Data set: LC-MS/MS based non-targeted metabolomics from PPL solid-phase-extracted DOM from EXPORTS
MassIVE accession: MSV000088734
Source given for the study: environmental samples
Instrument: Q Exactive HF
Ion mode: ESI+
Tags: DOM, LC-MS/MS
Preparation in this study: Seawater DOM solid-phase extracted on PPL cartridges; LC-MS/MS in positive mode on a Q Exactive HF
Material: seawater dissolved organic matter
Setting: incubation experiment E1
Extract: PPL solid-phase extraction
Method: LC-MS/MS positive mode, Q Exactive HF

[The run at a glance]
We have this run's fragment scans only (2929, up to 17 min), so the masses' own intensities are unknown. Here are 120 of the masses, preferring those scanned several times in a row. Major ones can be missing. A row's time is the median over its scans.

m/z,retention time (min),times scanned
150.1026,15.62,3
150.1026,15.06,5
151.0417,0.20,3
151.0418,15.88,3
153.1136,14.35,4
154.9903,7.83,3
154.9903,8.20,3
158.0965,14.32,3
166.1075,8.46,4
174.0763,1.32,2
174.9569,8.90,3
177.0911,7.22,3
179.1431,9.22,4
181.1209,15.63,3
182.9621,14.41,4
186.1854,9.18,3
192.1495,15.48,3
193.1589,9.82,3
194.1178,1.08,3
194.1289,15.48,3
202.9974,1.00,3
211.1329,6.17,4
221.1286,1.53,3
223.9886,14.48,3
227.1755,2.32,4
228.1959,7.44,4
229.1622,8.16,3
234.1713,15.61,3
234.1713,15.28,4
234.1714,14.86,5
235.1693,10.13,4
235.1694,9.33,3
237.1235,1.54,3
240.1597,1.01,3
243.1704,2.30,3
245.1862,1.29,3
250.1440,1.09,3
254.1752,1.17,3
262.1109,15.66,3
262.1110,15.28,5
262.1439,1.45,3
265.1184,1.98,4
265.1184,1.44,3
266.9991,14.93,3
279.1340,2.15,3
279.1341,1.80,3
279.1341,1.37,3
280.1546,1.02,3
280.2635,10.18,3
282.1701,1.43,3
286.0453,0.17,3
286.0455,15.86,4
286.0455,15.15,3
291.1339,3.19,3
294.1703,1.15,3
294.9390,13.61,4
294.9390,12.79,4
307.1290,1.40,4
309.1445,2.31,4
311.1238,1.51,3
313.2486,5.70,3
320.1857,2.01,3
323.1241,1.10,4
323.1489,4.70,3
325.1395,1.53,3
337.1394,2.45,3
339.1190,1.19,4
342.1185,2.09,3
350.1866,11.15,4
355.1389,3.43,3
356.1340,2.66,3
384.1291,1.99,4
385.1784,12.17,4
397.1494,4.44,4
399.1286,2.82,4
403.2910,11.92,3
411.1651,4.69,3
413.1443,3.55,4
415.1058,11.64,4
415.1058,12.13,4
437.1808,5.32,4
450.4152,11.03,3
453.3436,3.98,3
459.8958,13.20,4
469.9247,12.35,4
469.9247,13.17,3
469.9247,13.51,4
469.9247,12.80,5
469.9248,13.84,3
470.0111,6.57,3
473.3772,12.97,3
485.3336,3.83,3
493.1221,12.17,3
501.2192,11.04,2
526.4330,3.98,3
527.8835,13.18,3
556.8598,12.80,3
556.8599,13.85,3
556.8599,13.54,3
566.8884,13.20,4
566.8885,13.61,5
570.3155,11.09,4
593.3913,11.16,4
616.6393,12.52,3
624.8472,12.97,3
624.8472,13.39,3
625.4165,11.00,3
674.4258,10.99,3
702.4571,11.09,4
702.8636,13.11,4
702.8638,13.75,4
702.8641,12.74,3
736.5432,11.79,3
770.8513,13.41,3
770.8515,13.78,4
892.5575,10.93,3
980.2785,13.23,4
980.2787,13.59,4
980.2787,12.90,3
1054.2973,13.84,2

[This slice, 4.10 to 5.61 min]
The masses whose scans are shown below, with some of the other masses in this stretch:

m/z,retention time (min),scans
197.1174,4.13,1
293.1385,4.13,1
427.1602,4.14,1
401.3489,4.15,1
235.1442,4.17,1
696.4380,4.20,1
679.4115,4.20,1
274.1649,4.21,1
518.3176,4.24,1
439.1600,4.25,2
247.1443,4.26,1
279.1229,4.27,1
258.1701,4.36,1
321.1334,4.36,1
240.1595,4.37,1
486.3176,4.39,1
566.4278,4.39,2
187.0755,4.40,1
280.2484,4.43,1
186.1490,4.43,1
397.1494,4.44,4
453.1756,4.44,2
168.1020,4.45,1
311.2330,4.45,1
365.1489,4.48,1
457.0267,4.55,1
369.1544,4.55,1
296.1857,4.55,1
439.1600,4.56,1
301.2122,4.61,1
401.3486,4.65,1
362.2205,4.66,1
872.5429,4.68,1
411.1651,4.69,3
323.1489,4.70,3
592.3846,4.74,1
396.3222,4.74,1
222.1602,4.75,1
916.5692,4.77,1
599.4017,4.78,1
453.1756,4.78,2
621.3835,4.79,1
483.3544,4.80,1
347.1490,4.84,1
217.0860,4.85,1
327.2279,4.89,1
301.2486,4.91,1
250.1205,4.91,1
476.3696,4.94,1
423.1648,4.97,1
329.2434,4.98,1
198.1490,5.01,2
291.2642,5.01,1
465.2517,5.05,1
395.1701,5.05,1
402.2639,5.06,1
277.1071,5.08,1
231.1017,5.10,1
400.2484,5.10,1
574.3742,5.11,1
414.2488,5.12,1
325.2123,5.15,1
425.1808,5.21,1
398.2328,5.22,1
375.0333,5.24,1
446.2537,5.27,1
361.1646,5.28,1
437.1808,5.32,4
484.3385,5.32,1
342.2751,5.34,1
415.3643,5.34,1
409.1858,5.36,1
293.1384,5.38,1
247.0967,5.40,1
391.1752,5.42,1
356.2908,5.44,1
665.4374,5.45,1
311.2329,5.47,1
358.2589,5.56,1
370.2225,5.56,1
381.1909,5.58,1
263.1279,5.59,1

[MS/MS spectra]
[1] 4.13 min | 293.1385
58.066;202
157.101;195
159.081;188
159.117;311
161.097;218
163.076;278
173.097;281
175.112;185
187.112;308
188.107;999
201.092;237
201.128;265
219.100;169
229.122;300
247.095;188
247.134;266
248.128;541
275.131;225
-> Ion formula C16H21O5+; adduct and structure open.
Fragment ions: 157.101: C12H13+; 159.081: C11H11O+; 159.117: C12H15+; 161.097: C11H13O+; 163.076: C10H11O2+; 173.097: C12H13O+; 175.112: C12H15O+; 187.112: C13H15O+; 201.092: C13H13O2+; 201.128: C14H17O+; 229.122: C15H17O2+; 247.134: C15H19O3+

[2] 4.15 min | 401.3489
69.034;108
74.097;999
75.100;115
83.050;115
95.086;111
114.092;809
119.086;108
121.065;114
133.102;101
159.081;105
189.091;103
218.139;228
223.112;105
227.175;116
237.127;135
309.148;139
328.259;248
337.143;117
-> Low-mass fragments fit 133.102 C10H13+, 121.065 C8H9O+, 119.086 C9H11+, 114.092 C6H12NO+, 95.086 C7H11+, 83.050 C5H7O+, 74.097 C4H12N+. Candidate ion formulas, none certain: C21H45N4O3+, score 0.08. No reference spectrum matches.

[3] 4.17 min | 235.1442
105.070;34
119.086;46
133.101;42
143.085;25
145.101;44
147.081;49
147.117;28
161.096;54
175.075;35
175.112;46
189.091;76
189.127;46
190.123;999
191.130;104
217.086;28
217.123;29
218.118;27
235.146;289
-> Ion C13H19N2O2+, likely [M+H]+ of C13H18N2O2; structure open.
Fragment ions: 119.086: C9H11+; 133.101: C10H13+; 145.101: C11H13+; 147.081: C10H11O+; 161.096: C11H13O+; 175.112: C12H15O+; 189.091: C12H13O2+; 190.123: C12H16NO+; 191.130: C12H17NO+•; 235.146: C13H19N2O2+ (precursor)

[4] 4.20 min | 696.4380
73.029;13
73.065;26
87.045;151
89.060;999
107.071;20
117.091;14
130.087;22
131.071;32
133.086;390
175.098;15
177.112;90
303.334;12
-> [M+NH4]+ of C30H62O16, probably HO-PEG15-OH, OCCOCCOCCOCCOCCOCCOCCOCCOCCOCCOCCOCCOCCOCCOCCO.
Structure candidates for C30H62O16 [M+NH4]+, most likely first: HO-PEG15-OH, OCCOCCOCCOCCOCCOCCOCCOCCOCCOCCOCCOCCOCCOCCOCCO 89%; something else 11%
Fragment ions: 87.045: C4H7O2+; 89.060: C4H9O2+ (*CCOCCO); 133.086: C6H13O3+ (*CCOCCOCCO); 177.112: C8H17O4+ (*CCOCCOCCOCCO)

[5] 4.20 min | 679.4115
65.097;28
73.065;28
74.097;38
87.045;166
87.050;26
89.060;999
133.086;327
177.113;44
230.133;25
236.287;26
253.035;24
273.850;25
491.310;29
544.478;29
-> Appears at about the same time as scan 4, and the two masses fit one molecule, C30H62O16, as [M+NH4]+ there and [M+H]+ here. [M+H]+ of C30H62O16, probably HO-PEG15-OH, OCCOCCOCCOCCOCCOCCOCCOCCOCCOCCOCCOCCOCCOCCOCCO. Class: Organooxygen compounds.
Structure candidates for C30H62O16 [M+H]+, most likely first: HO-PEG15-OH, OCCOCCOCCOCCOCCOCCOCCOCCOCCOCCOCCOCCOCCOCCOCCO 85%; something else 15%
Fragment ions: 87.045: C4H7O2+; 89.060: C4H9O2+ (*CCOCCO); 133.086: C6H13O3+ (*CCOCCOCCO); 177.113: C8H17O4+ (*CCOCCOCCOCCO)

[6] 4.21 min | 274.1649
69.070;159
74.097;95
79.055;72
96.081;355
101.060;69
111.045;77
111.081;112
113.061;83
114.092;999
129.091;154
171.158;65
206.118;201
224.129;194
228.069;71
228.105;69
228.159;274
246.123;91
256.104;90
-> Tentatively 6-[(6-methoxy-6-oxohexyl)amino]-6-oxohexanoic acid, COC(=O)CCCCCNC(=O)CCCCC(=O)O (C13H23NO5, [M+H]+). Class: Fatty Acyls.
Structure candidates for C13H23NO5 [M+H]+, most likely first: 6-[(6-methoxy-6-oxohexyl)amino]-6-oxohexanoic acid, COC(=O)CCCCCNC(=O)CCCCC(=O)O 59%; something else 41%
Fragment ions: 69.070: C5H9+; 74.097: C4H12N+; 79.055: C6H7+; 96.081: C6H10N+; 101.060: C5H9O2+; 111.045: C6H7O2+; 111.081: C7H11O+; 113.061: C6H9O2+; 114.092: C6H12NO+; 129.091: C7H13O2+; 206.118: C12H16NO2+; 224.129: C12H18NO3+; 228.159: C12H22NO3+

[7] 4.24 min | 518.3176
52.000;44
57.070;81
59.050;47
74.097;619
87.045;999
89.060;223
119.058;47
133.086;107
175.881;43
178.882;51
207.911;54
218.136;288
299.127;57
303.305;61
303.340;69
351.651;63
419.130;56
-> Ion formula C22H48NO12+; adduct and structure open. A better scan would help confirm this.
Fragment ions: 57.070: C4H9+; 59.050: C3H7O+; 87.045: C4H7O2+; 89.060: C4H9O2+; 133.086: C6H13O3+

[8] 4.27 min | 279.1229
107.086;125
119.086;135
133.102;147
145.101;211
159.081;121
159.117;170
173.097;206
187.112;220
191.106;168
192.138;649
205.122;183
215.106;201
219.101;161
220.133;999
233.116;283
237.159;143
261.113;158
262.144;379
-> Ion C15H19O5+, likely [M+H]+ of C15H18O5; structure open.
Fragment ions: 107.086: C8H11+; 119.086: C9H11+; 133.102: C10H13+; 145.101: C11H13+; 159.081: C11H11O+; 159.117: C12H15+; 173.097: C12H13O+; 187.112: C13H15O+; 191.106: C12H15O2+; 205.122: C13H17O2+; 215.106: C14H15O2+; 261.113: C15H17O4+

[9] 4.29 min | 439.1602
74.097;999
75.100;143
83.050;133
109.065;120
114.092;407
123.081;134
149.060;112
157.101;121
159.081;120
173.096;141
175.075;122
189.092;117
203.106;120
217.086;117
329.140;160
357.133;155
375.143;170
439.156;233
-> Ion formula probably C21H27O10+.
Fragment ions: 83.050: C5H7O+; 109.065: C7H9O+; 123.081: C8H11O+; 149.060: C9H9O2+; 157.101: C12H13+; 159.081: C11H11O+; 173.096: C12H13O+; 175.075: C11H11O2+; 189.092: C12H13O2+; 203.106: C13H15O2+; 217.086: C13H13O3+; 329.140: C19H21O5+; 357.133: C20H21O6+; 439.156: C21H27O10+ (precursor)

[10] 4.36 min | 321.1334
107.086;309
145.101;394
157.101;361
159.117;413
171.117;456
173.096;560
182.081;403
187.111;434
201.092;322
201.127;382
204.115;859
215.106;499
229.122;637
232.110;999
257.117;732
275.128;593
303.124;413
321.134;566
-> Ion C17H21O6+, likely [M+H]+ of C17H20O6; structure open.
Structure candidates for C17H20O6 [M+H]+, most likely first: CC(C)(C)C12CC3OC(=O)C4(CCCC34C13COC(=O)C3=O)O2 7%; CC1(C)CC2(O)C(=O)OC3OC45CCCC46C(CC1C326)OC5=O 5%; Oidiolactone A, COC1OC(=O)C=C2C3(C)CCCC4(C)C(=O)OC(C43)C3OC213 5%; something else 83%
Fragment ions: 107.086: C8H11+; 145.101: C11H13+; 157.101: C12H13+; 159.117: C12H15+; 171.117: C13H15+; 173.096: C12H13O+; 187.111: C13H15O+; 201.092: C13H13O2+; 204.115: C13H16O2+•; 215.106: C14H15O2+; 229.122: C15H17O2+; 232.110: C14H16O3+•; 275.128: C16H19O4+; 303.124: C17H19O5+; 321.134: C17H21O6+ (precursor)

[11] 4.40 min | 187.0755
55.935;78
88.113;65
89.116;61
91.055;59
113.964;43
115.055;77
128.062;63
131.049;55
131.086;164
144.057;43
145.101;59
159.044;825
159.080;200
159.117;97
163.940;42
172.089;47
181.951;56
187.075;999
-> Ion formula C12H11O2+; adduct and structure open.
Fragment ions: 91.055: C7H7+; 115.055: C9H7+; 131.049: C9H7O+; 131.086: C10H11+; 159.044: C10H7O2+; 159.080: C11H11O+; 187.075: C12H11O2+ (precursor)

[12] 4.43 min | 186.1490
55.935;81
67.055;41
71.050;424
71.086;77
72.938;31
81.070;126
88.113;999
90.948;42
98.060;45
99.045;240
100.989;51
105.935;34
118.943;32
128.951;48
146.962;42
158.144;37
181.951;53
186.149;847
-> Ion C10H20NO2+, likely [M+H]+ of C10H19NO2; structure open.
Structure candidates for C10H19NO2 [M+H]+, most likely first: N-(2-methylbutyl)-4-oxopentanamide, CCC(C)CNC(=O)CCC(C)=O 24%; 4-oxo-N-pentylpentanamide, CCCCCNC(=O)CCC(C)=O 5%; something else 71%
Fragment ions: 67.055: C5H7+; 71.050: C4H7O+; 71.086: C5H11+; 81.070: C6H9+; 88.113: C5H14N+; 98.060: C5H8NO+; 99.045: C5H7O2+; 186.149: C10H20NO2+ (precursor)

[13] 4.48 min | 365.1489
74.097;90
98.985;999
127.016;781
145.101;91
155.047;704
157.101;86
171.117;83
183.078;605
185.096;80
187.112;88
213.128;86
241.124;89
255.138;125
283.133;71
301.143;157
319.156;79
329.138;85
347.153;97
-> Ion formula C12H31O8P2+; adduct and structure open.
Fragment ions: 98.985: H4O4P+; 127.016: C2H8O4P+; 145.101: C11H13+; 155.047: C4H12O4P+; 157.101: C12H13+; 183.078: C6H16O4P+

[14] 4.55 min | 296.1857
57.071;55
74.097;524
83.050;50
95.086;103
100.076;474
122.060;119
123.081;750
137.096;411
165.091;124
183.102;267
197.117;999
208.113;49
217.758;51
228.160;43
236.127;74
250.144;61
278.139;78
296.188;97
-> Ion formula C16H26NO4+; adduct and structure open.
Fragment ions: 57.071: C4H9+; 74.097: C4H12N+; 83.050: C5H7O+; 95.086: C7H11+; 100.076: C5H10NO+; 122.060: C7H8NO+; 123.081: C8H11O+; 137.096: C9H13O+; 165.091: C10H13O2+; 183.102: C10H15O3+; 197.117: C11H17O3+; 208.113: C15H14N+; 228.160: C12H22NO3+; 250.144: C14H20NO3+; 296.188: C16H26NO4+ (precursor)

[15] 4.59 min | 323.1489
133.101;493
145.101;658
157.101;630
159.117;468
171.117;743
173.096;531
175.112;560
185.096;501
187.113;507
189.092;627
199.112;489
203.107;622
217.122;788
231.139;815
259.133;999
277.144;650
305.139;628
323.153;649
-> Ion C17H23O6+, likely [M+H]+ of C17H22O6; structure open.
Fragment ions: 133.101: C10H13+; 145.101: C11H13+; 157.101: C12H13+; 159.117: C12H15+; 171.117: C13H15+; 173.096: C12H13O+; 175.112: C12H15O+; 185.096: C13H13O+; 187.113: C13H15O+; 189.092: C12H13O2+; 199.112: C14H15O+; 203.107: C13H15O2+; 217.122: C14H17O2+; 231.139: C15H19O2+; 259.133: C16H19O3+; 277.144: C16H21O4+; 305.139: C17H21O5+; 323.153: C17H23O6+ (precursor)

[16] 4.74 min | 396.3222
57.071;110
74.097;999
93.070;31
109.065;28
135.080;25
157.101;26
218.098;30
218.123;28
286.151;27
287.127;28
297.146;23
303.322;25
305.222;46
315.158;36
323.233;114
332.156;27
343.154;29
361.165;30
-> Low-mass fragments fit 74.097 C4H12N+. Candidate ion formulas, none certain: C22H42N3O3+, score 0.40. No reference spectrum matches.

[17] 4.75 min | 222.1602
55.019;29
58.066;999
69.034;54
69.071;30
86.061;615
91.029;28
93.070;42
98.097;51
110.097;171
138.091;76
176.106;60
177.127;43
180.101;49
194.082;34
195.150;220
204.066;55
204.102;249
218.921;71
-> Ion formula C12H20N3O+; adduct and structure open.
Fragment ions: 58.066: C3H8N+; 69.034: C4H5O+; 86.061: C4H8NO+; 93.070: C7H9+; 98.097: C6H12N+; 110.097: C7H12N+; 138.091: C8H12NO+; 195.150: C11H19N2O+

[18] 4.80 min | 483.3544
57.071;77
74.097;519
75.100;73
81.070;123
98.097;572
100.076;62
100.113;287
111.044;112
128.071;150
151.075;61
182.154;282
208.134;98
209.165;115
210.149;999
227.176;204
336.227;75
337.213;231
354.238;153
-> Ion C25H47N4O5+, likely [M+H]+ of C25H46N4O5; structure open.
Fragment ions: 57.071: C4H9+; 74.097: C4H12N+; 81.070: C6H9+; 98.097: C6H12N+; 100.076: C5H10NO+; 100.113: C6H14N+; 111.044: C6H7O2+; 128.071: C6H10NO2+; 151.075: C9H11O2+; 182.154: C11H20NO+; 208.134: C12H18NO2+; 209.165: C12H21N2O+; 210.149: C12H20NO2+; 227.176: C12H23N2O2+; 337.213: C18H29N2O4+

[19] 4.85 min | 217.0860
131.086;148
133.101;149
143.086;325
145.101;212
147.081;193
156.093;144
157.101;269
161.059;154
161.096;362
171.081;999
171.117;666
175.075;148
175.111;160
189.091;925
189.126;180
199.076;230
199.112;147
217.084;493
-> Ion formula C13H13O3+; adduct and structure open.
Fragment ions: 131.086: C10H11+; 133.101: C10H13+; 143.086: C11H11+; 145.101: C11H13+; 147.081: C10H11O+; 156.093: C12H12+•; 161.059: C10H9O2+; 161.096: C11H13O+; 171.081: C12H11O+; 175.075: C11H11O2+; 189.091: C12H13O2+; 199.076: C13H11O2+

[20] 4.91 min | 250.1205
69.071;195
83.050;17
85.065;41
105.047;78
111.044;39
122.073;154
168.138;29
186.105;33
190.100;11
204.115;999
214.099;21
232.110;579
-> Ion C11H21ClNO3+, likely [M+H]+ of C11H20ClNO3; structure open.
Structure candidates for C11H20ClNO3 [M+H]+, most likely first: O=C(O)CCCCC(=O)NCCCCCCl (in silico) 21%; something else 79%
Fragment ions: 69.071: C5H9+; 85.065: C5H9O+; 105.047: C5H10Cl+; 122.073: C5H13ClN+; 204.115: C10H19ClNO+; 232.110: C11H19ClNO2+

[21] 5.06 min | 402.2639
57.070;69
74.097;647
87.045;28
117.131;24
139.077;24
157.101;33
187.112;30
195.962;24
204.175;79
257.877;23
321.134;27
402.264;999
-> Ion formula probably C24H36NO4+.
Fragment ions: 57.070: C4H9+; 74.097: C4H12N+; 87.045: C4H7O2+; 157.101: C12H13+; 187.112: C13H15O+; 204.175: C14H22N+; 402.264: C24H36NO4+ (precursor)

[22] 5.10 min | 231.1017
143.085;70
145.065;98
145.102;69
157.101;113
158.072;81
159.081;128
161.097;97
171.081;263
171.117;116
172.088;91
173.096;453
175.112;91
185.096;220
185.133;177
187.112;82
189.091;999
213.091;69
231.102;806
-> Ion formula C14H15O3+; adduct and structure open. May be an in-source fragment.
Fragment ions: 143.085: C11H11+; 145.065: C10H9O+; 145.102: C11H13+; 157.101: C12H13+; 159.081: C11H11O+; 161.097: C11H13O+; 171.081: C12H11O+; 173.096: C12H13O+; 175.112: C12H15O+; 185.096: C13H13O+; 187.112: C13H15O+; 189.091: C12H13O2+; 213.091: C14H13O2+; 231.102: C14H15O3+ (precursor)

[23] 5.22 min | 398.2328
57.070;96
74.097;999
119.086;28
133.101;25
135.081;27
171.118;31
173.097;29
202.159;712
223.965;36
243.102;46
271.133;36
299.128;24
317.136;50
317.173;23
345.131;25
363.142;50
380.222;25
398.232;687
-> Ion formula probably C24H32NO4+.
Fragment ions: 57.070: C4H9+; 74.097: C4H12N+; 202.159: C14H20N+; 243.102: C15H15O3+; 398.232: C24H32NO4+ (precursor)

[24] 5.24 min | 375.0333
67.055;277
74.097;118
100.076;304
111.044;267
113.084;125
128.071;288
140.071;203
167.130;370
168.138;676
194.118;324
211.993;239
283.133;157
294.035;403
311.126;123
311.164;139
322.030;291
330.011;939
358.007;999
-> Precursor loses NH3 to 358.007, CH3NO to 330.011. Low-mass fragments fit 168.138 C10H18NO+, 140.071 C7H10NO2+, 128.071 C6H10NO2+, 111.044 C6H7O2+, 100.076 C5H10NO+, 74.097 C4H12N+, 67.055 C5H7+. Formula: undetermined. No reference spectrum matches.

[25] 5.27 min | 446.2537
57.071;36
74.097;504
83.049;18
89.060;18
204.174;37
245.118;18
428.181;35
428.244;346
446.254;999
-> Formula C25H35NO6 ([M+H]+), rings plus double bonds: 9. No structure assigned.
Fragment ions: 57.071: C4H9+; 74.097: C4H12N+; 204.174: C14H22N+; 428.244: C25H34NO5+; 446.254: C25H36NO6+ (precursor)

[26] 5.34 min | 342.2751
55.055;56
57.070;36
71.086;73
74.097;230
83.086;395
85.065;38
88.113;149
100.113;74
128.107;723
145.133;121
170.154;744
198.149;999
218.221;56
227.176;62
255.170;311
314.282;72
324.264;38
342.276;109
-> Ion formula C18H36N3O3+; adduct and structure open.
Fragment ions: 55.055: C4H7+; 71.086: C5H11+; 74.097: C4H12N+; 83.086: C6H11+; 88.113: C5H14N+; 100.113: C6H14N+; 128.107: C7H14NO+; 145.133: C7H17N2O+; 170.154: C10H20NO+; 198.149: C11H20NO2+; 227.176: C12H23N2O2+; 314.282: C17H36N3O2+; 342.276: C18H36N3O3+ (precursor)

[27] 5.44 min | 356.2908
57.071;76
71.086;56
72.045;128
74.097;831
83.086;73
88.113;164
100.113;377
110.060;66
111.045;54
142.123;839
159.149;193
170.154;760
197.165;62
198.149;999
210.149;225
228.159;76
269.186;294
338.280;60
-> Ion C19H38N3O3+, likely [M+H]+ of C19H37N3O3; structure open.
Fragment ions: 57.071: C4H9+; 71.086: C5H11+; 72.045: C3H6NO+; 74.097: C4H12N+; 83.086: C6H11+; 88.113: C5H14N+; 100.113: C6H14N+; 110.060: C6H8NO+; 111.045: C6H7O2+; 142.123: C8H16NO+; 159.149: C8H19N2O+; 170.154: C10H20NO+; 197.165: C11H21N2O+; 198.149: C11H20NO2+; 210.149: C12H20NO2+; 228.159: C12H22NO3+; 269.186: C14H25N2O3+

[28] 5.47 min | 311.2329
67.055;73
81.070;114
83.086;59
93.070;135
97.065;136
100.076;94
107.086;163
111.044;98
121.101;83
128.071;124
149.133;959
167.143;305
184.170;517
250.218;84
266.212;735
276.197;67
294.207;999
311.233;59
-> Ion formula probably C17H31N2O3+.
Fragment ions: 67.055: C5H7+; 81.070: C6H9+; 83.086: C6H11+; 93.070: C7H9+; 97.065: C6H9O+; 100.076: C5H10NO+; 107.086: C8H11+; 111.044: C6H7O2+; 121.101: C9H13+; 128.071: C6H10NO2+; 149.133: C11H17+; 167.143: C11H19O+; 184.170: C11H22NO+; 250.218: C16H28NO+; 266.212: C16H28NO2+; 276.197: C17H26NO2+; 294.207: C17H28NO3+; 311.233: C17H31N2O3+ (precursor)

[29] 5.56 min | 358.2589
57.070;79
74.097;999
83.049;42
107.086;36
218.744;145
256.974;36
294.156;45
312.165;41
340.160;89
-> Ion formula probably C19H36NO5+.
Fragment ions: 57.070: C4H9+; 74.097: C4H12N+; 83.049: C5H7O+

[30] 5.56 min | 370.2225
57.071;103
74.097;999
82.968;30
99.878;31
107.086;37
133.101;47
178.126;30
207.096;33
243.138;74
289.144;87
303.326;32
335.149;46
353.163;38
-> Ion formula probably C19H32NO6+.
Fragment ions: 57.071: C4H9+; 133.101: C10H13+; 243.138: C16H19O2+; 289.144: C17H21O4+

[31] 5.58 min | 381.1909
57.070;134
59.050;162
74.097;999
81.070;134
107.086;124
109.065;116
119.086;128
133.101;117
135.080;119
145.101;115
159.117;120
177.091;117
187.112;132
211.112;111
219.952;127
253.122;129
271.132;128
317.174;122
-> Ion C20H29O7+, likely [M+H]+ of C20H28O7; structure open.
Fragment ions: 57.070: C4H9+; 59.050: C3H7O+; 81.070: C6H9+; 107.086: C8H11+; 109.065: C7H9O+; 119.086: C9H11+; 133.101: C10H13+; 135.080: C9H11O+; 145.101: C11H13+; 159.117: C12H15+; 177.091: C11H13O2+; 187.112: C13H15O+; 253.122: C17H17O2+

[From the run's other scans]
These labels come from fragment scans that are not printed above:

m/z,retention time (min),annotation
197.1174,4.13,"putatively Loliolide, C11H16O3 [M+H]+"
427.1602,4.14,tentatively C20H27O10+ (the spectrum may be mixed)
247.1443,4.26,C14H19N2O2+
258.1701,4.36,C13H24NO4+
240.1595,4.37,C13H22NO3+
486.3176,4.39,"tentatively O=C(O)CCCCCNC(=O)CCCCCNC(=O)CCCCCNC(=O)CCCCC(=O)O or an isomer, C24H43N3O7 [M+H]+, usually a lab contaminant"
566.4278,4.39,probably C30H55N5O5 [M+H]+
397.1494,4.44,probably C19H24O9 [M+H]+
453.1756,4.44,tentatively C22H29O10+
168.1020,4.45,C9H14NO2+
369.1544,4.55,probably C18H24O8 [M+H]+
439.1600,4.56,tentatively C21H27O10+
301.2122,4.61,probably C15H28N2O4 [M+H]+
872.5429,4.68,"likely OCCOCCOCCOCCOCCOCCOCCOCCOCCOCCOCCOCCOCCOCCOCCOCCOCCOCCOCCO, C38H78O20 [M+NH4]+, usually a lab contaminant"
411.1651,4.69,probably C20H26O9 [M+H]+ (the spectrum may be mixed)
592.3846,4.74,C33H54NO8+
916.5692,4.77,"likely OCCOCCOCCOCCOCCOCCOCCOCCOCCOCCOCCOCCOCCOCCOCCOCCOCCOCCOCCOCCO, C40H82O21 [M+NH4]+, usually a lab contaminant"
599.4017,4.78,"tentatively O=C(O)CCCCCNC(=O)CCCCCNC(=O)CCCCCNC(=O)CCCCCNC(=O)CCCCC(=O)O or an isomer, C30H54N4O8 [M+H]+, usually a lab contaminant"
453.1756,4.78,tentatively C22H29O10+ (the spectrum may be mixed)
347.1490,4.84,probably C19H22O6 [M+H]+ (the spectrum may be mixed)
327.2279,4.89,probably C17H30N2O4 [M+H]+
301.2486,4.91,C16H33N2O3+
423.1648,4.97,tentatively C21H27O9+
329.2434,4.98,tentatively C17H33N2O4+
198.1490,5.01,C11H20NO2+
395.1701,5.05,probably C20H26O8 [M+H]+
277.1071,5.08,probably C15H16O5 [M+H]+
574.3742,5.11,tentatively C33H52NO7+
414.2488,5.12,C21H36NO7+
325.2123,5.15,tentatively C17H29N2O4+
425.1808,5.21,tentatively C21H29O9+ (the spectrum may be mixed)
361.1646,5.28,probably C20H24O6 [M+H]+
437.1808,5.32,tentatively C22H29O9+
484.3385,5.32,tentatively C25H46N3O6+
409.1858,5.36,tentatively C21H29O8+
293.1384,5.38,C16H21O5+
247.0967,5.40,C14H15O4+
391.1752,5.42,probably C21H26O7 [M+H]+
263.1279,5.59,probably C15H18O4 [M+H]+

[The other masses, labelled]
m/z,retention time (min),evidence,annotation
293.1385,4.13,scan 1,C16H21O5+
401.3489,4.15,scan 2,unknown
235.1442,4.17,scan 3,probably C13H18N2O2 [M+H]+
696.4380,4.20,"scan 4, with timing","probably [M+NH4]+ of the molecule that gives 679.4115 (likely HO-PEG15-OH), usually a lab contaminant"
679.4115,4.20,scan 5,"likely HO-PEG15-OH, C30H62O16 [M+H]+, usually a lab contaminant"
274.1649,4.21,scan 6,"tentatively 6-[(6-methoxy-6-oxohexyl)amino]-6-oxohexanoic acid, C13H23NO5 [M+H]+, usually a lab contaminant"
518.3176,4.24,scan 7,probably C22H48NO12+
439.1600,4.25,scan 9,tentatively C21H27O10+
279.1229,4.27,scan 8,probably C15H18O5 [M+H]+
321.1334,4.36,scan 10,probably C17H20O6 [M+H]+
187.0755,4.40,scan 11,C12H11O2+
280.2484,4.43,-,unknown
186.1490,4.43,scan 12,probably C10H19NO2 [M+H]+
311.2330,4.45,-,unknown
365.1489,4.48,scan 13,C12H31O8P2+
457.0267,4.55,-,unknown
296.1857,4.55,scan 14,C16H26NO4+
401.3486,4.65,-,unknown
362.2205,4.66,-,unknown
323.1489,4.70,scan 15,probably C17H22O6 [M+H]+
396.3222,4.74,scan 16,unknown
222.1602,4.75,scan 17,C12H20N3O+
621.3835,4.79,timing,"probably [M+Na]+ of the molecule that gives 599.4017 (C30H54N4O8), usually a lab contaminant"
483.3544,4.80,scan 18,probably C25H46N4O5 [M+H]+
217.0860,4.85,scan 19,C13H13O3+
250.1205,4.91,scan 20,probably C11H20ClNO3 [M+H]+
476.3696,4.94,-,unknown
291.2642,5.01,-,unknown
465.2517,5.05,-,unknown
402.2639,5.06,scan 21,tentatively C24H36NO4+
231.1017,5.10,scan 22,C14H15O3+
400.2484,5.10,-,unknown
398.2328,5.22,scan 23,tentatively C24H32NO4+
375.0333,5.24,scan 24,unknown
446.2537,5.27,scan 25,probably C25H35NO6 [M+H]+
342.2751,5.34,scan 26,C18H36N3O3+
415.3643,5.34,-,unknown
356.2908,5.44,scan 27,probably C19H37N3O3 [M+H]+
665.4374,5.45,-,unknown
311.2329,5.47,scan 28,tentatively C17H31N2O3+
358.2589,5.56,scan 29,tentatively C19H36NO5+
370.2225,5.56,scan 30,tentatively C19H32NO6+
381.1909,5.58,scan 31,probably C20H28O7 [M+H]+

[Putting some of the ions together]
- At 4.20 min, 2 masses probably come from one molecule, likely HO-PEG15-OH (C30H62O16), usually a lab contaminant: 679.4115 [M+H]+ and 696.4380 [M+NH4]+.
- At 4.78 min, 2 masses probably come from one molecule, tentatively O=C(O)CCCCCNC(=O)CCCCCNC(=O)CCCCCNC(=O)CCCCCNC(=O)CCCCC(=O)O or an isomer (C30H54N4O8), usually a lab contaminant: 599.4017 [M+H]+ and 621.3835 [M+Na]+.